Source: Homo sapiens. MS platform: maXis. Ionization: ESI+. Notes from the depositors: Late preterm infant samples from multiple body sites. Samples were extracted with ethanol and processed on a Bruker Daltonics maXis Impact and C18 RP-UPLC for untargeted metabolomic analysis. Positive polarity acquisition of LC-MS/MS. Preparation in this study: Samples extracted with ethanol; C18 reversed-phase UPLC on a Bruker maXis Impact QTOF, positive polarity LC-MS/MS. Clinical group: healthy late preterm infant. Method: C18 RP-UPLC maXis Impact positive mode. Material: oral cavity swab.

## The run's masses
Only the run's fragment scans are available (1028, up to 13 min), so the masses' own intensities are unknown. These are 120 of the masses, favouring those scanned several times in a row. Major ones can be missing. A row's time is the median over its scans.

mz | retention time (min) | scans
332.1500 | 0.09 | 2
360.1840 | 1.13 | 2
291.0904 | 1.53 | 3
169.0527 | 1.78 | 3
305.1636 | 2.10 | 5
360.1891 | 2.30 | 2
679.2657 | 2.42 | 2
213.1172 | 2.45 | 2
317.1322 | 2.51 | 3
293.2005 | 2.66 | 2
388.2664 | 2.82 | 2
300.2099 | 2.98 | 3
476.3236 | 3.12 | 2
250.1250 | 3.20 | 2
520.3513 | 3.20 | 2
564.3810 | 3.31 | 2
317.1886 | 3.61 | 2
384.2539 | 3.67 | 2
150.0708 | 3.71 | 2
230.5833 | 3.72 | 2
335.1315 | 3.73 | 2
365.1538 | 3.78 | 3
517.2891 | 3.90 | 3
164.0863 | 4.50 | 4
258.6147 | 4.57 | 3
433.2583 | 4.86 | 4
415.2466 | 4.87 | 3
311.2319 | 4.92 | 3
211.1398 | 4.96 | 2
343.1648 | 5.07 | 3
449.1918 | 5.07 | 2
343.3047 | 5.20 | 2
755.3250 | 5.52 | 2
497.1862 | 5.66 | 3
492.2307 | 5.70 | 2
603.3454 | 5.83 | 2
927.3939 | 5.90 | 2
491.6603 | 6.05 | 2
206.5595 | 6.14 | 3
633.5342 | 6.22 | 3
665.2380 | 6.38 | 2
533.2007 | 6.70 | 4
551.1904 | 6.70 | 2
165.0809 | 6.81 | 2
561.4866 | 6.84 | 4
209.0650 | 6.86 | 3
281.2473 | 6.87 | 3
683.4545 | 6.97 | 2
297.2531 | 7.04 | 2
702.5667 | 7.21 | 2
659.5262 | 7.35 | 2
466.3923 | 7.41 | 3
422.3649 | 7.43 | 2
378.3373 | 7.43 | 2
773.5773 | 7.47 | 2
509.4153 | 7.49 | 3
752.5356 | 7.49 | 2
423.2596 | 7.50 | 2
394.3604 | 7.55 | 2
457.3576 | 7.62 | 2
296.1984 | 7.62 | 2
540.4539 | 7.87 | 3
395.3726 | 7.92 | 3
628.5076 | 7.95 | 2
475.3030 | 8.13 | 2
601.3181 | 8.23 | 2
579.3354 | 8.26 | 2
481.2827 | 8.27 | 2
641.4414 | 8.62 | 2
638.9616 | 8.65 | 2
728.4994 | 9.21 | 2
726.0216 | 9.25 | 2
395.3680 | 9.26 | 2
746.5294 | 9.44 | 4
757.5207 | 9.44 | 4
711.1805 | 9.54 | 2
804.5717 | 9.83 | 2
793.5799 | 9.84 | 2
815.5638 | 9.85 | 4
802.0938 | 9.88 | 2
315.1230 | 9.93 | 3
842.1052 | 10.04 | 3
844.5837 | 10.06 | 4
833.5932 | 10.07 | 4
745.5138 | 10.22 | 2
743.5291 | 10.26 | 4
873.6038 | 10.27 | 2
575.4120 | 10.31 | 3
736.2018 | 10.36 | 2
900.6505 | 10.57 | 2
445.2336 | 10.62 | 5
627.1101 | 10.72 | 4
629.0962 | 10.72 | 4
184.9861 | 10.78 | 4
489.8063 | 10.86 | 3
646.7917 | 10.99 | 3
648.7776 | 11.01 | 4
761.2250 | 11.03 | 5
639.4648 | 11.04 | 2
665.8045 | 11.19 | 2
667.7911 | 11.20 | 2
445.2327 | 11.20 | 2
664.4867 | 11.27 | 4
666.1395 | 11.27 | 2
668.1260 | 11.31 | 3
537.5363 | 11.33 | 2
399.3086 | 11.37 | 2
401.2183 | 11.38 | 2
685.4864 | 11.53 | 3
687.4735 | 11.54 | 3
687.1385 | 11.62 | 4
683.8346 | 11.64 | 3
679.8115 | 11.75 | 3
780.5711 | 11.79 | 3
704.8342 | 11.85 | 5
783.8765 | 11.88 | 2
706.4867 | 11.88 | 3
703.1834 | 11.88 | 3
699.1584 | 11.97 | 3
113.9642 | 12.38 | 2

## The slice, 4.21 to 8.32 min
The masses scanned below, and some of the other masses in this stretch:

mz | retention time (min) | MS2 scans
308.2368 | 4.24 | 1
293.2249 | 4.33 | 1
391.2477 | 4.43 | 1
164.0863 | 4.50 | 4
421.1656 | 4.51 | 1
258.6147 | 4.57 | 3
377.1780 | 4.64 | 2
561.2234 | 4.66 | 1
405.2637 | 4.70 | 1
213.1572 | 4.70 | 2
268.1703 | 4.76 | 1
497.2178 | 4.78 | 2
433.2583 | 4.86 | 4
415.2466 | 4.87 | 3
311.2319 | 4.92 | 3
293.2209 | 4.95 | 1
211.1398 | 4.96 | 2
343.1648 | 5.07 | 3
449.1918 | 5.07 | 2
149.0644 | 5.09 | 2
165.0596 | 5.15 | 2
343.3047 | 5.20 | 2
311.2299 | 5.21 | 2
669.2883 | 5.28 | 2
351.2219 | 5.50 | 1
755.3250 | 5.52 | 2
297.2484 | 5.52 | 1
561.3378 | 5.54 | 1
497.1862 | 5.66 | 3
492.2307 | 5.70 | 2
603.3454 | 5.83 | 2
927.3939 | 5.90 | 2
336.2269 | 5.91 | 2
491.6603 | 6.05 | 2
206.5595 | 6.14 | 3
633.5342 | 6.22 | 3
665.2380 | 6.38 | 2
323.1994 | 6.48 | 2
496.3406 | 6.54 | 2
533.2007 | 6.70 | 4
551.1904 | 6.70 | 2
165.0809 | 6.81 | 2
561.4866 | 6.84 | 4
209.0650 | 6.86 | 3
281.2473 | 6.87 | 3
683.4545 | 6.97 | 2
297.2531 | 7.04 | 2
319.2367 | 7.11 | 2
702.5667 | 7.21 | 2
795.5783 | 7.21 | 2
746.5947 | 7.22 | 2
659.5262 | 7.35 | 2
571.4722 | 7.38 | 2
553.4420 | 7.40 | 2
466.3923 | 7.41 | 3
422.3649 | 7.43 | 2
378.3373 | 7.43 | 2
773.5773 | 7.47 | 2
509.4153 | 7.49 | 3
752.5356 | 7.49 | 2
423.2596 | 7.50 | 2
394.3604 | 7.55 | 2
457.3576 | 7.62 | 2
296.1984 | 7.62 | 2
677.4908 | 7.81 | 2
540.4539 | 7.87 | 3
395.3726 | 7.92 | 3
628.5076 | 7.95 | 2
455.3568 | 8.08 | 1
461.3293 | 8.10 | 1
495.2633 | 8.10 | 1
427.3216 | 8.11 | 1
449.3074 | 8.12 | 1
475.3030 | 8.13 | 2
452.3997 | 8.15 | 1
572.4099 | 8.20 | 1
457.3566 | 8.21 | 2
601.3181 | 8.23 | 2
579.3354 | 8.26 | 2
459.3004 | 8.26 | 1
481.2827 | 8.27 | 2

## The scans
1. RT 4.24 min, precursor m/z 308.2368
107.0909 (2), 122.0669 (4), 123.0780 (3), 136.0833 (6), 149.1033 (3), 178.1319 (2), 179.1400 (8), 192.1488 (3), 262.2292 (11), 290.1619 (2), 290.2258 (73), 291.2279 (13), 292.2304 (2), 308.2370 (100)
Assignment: Mass differences fit H2O to 290.2258. Candidate ion formulas, none certain: C17H30N3O2+, score 0.12.

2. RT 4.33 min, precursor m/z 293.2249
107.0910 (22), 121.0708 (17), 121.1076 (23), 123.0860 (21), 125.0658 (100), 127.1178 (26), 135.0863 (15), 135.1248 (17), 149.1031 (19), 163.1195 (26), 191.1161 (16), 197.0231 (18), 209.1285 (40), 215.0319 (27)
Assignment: No confident match or formula.

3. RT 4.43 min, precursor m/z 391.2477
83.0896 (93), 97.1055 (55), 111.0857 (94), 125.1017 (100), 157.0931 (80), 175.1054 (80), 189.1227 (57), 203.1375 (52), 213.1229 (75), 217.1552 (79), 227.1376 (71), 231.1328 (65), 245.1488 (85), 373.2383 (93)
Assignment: Mass differences fit H2O to 373.2383. Tentative composition C21H36NaO5+. This ion alone may not settle the call. Much of the strong signal is not assigned to this ion.

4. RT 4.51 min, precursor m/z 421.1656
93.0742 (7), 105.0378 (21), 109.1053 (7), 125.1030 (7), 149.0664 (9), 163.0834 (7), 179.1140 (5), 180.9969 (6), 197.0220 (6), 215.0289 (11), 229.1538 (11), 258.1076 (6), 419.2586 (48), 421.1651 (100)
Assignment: Tentative composition C23H26NaO6+. This ion alone may not settle the call.

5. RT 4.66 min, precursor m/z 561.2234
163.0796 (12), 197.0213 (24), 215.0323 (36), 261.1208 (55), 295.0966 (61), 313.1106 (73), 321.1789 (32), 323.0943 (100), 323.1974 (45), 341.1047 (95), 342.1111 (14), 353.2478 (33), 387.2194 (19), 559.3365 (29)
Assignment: Candidate ion formulas, none certain: C26H33N4O10+, score 0.10.

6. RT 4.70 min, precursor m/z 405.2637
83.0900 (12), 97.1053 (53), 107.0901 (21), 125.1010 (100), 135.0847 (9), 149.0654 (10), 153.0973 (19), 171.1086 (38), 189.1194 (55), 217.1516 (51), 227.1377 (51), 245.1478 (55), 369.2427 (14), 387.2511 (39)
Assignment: Mass differences fit H2O to 387.2511, 2 H2O to 369.2427. Tentative composition C24H37O5+. This scan alone may not settle the call. Much of the strong signal is not assigned to this ion.

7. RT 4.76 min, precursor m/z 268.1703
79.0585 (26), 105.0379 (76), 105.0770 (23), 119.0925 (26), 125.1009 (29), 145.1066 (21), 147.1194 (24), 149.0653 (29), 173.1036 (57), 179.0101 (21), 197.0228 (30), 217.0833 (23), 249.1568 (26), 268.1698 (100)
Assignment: Tentative composition C18H22NO+.

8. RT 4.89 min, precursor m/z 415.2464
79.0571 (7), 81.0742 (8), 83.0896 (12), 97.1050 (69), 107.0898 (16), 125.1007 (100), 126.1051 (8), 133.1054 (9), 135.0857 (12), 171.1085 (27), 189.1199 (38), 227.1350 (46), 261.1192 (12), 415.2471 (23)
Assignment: Tentative composition C23H36NaO5+. This ion alone may not settle the call. Much of the strong signal is not assigned to this ion.

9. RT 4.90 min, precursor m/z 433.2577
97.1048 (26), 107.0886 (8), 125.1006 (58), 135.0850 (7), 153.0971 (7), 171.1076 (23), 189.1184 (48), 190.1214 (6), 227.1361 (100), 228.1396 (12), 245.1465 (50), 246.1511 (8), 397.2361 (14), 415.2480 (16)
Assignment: Mass differences fit H2O to 415.2480, 2 H2O to 397.2361.

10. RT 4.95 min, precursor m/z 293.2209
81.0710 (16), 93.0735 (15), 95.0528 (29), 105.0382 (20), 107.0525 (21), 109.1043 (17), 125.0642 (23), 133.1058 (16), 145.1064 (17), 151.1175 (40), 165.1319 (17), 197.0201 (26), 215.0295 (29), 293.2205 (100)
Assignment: Low-mass fragments fit 81.0710 C6H9+.

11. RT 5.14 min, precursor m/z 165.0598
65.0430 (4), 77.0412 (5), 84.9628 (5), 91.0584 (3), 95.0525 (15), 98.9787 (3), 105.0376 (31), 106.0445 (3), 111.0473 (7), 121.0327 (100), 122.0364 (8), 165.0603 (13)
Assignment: Mass differences fit C2H4O2 to 105.0376. Candidate ion formulas, none certain: C6H13O3S+, score 0.12.

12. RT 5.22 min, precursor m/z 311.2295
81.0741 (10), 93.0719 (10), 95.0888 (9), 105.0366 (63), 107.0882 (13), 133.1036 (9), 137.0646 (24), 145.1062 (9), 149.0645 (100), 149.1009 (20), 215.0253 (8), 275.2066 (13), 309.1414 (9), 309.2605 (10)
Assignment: Low-mass fragments fit 93.0719 C7H9+.

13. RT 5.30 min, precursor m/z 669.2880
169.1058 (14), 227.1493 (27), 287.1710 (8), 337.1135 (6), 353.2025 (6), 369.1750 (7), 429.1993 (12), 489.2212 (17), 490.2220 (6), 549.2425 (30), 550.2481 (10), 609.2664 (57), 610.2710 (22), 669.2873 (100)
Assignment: Mass differences fit C2H4O2 to 609.2664, C6H12O6 to 489.2212.

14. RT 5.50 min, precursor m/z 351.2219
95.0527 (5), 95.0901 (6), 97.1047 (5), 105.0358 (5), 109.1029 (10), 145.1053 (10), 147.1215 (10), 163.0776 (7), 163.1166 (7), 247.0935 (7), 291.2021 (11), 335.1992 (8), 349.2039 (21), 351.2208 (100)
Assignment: Mass differences fit C2H4O2 to 291.2021. Low-mass fragments fit 109.1029 C8H13+.

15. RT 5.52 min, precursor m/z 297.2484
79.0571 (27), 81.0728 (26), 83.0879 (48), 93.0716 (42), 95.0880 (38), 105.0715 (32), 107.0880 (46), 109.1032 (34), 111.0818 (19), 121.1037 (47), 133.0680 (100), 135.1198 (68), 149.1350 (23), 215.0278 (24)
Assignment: Low-mass fragments fit 149.1350 C11H17+, 93.0716 C7H9+.

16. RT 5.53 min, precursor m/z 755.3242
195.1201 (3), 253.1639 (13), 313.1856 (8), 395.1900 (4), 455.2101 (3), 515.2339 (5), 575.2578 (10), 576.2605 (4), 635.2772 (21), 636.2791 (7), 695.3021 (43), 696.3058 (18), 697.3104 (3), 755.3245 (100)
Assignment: Mass differences fit C2H4O2 to 695.3021, C6H12O6 to 575.2578.

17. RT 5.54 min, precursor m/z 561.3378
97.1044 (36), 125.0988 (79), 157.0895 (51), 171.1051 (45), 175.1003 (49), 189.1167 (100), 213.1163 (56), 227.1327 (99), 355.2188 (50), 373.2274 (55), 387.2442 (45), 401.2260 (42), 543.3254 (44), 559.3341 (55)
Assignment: Mass differences fit H2O to 543.3254.

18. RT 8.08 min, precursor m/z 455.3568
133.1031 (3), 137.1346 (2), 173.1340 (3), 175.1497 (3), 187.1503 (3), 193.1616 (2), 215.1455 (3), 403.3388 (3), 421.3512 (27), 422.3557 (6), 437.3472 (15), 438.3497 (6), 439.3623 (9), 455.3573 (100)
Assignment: Mass differences fit H2O to 437.3472. Composition C30H47O3+; not identified further. This scan alone may not settle the call.

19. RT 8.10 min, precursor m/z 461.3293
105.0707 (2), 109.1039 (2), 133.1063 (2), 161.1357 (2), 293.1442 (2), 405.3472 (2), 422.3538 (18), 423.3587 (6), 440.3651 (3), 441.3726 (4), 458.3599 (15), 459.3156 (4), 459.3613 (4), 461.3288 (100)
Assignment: Not annotated.

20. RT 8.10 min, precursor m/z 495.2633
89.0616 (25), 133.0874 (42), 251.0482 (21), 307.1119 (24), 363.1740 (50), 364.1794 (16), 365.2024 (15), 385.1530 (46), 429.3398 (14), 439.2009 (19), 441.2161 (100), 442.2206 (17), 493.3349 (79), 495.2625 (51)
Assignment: Mass differences fit C4H8 to 439.2009. Tentative composition C30H40O4P+. This scan alone may not settle the call.
Ranked candidates for C30H39O4P [M+H]+: tris(4-tert-butylphenyl) phosphate, CC(C)(C)c1ccc(OP(=O)(Oc2ccc(C(C)(C)C)cc2)Oc2ccc(C(C)(C)C)cc2)cc1, p=0.25; tris[4-(2-methylpropyl)phenyl] phosphate, CC(C)Cc1ccc(OP(=O)(Oc2ccc(CC(C)C)cc2)Oc2ccc(CC(C)C)cc2)cc1, p=0.09; Tris(tert-butylphenyl) phosphate, CC(C)(C)c1ccccc1OP(=O)(Oc1ccccc1C(C)(C)C)Oc1ccccc1C(C)(C)C, p=0.04; other, p=0.62

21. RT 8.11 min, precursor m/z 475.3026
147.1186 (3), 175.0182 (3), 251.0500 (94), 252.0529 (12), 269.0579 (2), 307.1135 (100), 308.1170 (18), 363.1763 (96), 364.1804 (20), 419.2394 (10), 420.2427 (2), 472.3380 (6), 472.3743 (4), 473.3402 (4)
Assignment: C28H44O4P+; most likely C28H43O4P as [M+H]+. No structure assigned. Likely class: Organic phosphoric acids and derivatives.

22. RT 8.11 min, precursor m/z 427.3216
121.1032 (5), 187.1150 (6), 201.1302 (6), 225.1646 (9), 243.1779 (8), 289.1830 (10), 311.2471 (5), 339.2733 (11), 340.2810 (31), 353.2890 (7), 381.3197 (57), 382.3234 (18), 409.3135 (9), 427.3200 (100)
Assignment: Mass differences fit H2O to 409.3135, CH2O2 to 381.3197. Composition C28H43O3+; not identified further. This scan alone may not settle the call.

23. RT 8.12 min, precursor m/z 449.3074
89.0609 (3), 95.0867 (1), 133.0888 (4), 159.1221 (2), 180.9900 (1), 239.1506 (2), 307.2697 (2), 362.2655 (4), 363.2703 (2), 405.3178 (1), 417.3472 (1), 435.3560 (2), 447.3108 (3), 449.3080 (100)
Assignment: Mass differences fit CO2 to 405.3178. Tentative composition C28H42NaO3+. This ion alone may not settle the call.

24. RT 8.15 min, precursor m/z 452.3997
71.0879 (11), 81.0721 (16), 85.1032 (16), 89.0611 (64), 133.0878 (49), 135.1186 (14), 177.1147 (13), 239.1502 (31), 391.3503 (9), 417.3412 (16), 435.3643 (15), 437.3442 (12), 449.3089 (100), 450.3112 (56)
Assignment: Tentative composition C24H54NO6+. This scan alone may not settle the call.

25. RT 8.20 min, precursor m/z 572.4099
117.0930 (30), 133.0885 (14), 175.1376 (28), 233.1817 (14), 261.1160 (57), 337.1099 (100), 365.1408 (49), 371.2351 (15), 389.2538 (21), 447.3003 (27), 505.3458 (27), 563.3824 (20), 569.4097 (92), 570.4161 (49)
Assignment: Tentative composition C31H58NO8+. The call may need more than this one scan. Much of the strong signal is not assigned to this ion.

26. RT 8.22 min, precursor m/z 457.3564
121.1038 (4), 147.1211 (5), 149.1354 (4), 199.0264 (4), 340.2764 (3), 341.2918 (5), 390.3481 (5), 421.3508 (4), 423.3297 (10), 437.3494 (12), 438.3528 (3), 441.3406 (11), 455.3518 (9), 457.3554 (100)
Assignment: Tentative composition C30H47O3+. What was isolated is the M+2 isotope of that ion.

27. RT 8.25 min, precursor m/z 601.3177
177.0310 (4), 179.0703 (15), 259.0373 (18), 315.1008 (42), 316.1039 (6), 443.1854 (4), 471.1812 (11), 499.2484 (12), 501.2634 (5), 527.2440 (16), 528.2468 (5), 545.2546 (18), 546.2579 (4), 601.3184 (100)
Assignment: Mass differences fit C4H8 to 545.2546. C28H51NaO10P+; most likely C28H51O10P as [M+Na]+. No structure assigned. This scan alone may not settle the call.

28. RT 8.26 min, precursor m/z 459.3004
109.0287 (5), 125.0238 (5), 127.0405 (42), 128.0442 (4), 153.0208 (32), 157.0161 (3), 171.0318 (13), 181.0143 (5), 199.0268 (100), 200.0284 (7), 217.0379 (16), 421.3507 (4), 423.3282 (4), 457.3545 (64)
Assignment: C24H43O8+; most likely C24H42O8 as [M+H]+. No structure assigned. Likely class: Carboxylic acids and derivatives. This scan alone may not settle the call.
Ranked candidates for C24H42O8 [M+H]+: tetrabutyl butane-1,2,3,4-tetracarboxylate, CCCCOC(=O)CC(C(=O)OCCCC)C(CC(=O)OCCCC)C(=O)OCCCC, p=0.30; tetrakis(2-methylpropyl) butane-1,2,3,4-tetracarboxylate, CC(C)COC(=O)CC(C(=O)OCC(C)C)C(CC(=O)OCC(C)C)C(=O)OCC(C)C, p=0.10; tetrabutan-2-yl butane-1,2,3,4-tetracarboxylate, CCC(C)OC(=O)CC(C(=O)OC(C)CC)C(CC(=O)OC(C)CC)C(=O)OC(C)CC, p=0.04; tetratert-butyl butane-1,2,3,4-tetracarboxylate, CC(C)(C)OC(=O)CC(C(=O)OC(C)(C)C)C(CC(=O)OC(C)(C)C)C(=O)OC(C)(C)C, p=0.03; other, p=0.53

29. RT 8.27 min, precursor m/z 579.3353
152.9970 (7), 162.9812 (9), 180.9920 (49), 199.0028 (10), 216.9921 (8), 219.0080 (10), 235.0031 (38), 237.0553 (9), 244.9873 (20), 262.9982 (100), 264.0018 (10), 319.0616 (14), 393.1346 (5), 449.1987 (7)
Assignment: Elutes with scan 27, and the two masses fit one molecule, C28H51O10P, as [M+Na]+ there and [M+H]+ here. That would make the ion C28H52O10P+.

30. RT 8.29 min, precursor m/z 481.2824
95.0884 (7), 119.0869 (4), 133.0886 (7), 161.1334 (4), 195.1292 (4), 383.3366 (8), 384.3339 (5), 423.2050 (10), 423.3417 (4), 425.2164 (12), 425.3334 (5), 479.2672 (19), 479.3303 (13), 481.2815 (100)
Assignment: Appears at about the same time as scan 28, and together they fit one molecule, C24H42O8, as [M+H]+ there and [M+Na]+ here. From this scan alone: Tentative composition C32H37N2O2+. This scan alone may not settle the call.

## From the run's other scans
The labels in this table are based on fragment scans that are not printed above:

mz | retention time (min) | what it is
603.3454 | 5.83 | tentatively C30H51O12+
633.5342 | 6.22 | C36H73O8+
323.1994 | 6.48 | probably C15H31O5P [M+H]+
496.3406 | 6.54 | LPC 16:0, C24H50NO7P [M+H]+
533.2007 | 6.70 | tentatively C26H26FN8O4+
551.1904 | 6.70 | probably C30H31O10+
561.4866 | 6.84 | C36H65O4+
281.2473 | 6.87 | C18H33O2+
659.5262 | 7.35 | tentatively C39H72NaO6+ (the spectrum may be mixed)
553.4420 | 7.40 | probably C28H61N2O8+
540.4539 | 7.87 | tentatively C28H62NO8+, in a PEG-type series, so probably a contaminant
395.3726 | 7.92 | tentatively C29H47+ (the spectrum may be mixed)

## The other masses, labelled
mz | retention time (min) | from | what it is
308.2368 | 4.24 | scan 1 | no label
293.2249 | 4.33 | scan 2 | no label
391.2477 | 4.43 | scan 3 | tentatively C21H36NaO5+ (the spectrum may be mixed)
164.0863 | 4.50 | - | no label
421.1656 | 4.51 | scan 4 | tentatively C23H26NaO6+
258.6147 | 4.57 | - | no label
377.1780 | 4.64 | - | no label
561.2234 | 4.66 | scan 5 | no label
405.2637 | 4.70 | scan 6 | tentatively C24H37O5+ (the spectrum may be mixed)
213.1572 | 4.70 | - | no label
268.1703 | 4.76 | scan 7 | tentatively C18H22NO+
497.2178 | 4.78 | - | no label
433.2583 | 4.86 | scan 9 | no label
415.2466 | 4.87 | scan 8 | tentatively C23H36NaO5+ (the spectrum may be mixed)
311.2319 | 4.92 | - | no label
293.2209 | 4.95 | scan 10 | no label
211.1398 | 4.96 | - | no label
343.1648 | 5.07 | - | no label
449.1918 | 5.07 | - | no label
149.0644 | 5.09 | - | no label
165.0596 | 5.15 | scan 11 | no label
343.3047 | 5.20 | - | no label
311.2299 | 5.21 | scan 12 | no label
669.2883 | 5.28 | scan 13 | no label
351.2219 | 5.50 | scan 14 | no label
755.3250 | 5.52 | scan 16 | no label
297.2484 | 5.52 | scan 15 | no label
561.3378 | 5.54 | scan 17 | no label
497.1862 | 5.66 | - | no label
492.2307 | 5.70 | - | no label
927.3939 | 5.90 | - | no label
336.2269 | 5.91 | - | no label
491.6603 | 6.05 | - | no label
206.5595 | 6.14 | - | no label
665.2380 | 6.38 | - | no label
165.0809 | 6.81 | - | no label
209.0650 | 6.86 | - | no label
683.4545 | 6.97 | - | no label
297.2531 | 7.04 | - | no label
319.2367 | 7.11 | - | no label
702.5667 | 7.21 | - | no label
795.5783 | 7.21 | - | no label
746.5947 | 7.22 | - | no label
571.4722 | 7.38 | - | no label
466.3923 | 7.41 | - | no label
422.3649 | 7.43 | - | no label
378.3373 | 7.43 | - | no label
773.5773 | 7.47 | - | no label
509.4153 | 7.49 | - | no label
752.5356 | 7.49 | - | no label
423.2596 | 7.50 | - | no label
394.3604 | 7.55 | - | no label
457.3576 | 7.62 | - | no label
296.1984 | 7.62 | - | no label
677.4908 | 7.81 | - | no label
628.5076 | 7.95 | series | likely an ethoxylated polymer, in a series with steps of C2H4O
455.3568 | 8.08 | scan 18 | probably C30H47O3+
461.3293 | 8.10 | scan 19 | no label
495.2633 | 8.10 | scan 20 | tentatively C30H40O4P+
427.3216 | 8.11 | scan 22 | probably C28H43O3+
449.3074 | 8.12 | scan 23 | tentatively C28H42NaO3+
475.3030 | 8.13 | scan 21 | probably C28H43O4P [M+H]+
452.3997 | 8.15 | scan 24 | tentatively C24H54NO6+, in a PEG-type series, so probably a contaminant
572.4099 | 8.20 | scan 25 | tentatively C31H58NO8+ (the spectrum may be mixed)
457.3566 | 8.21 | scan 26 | perhaps an isotope peak of C30H47O3+
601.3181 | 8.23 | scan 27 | probably C28H51O10P [M+Na]+
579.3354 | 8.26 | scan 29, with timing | probably [M+H]+ of the molecule that gives 601.3181 (C28H51O10P)
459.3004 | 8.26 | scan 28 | probably C24H42O8 [M+H]+
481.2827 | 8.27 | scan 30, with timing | tentatively C32H37N2O2+, though it may just be [M+Na]+ of the molecule that gives 459.3004 (C24H42O8)

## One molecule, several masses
- At 8.23 min, 2 masses probably come from one molecule, C28H51O10P: 601.3181 [M+Na]+ and 579.3354 [M+H]+.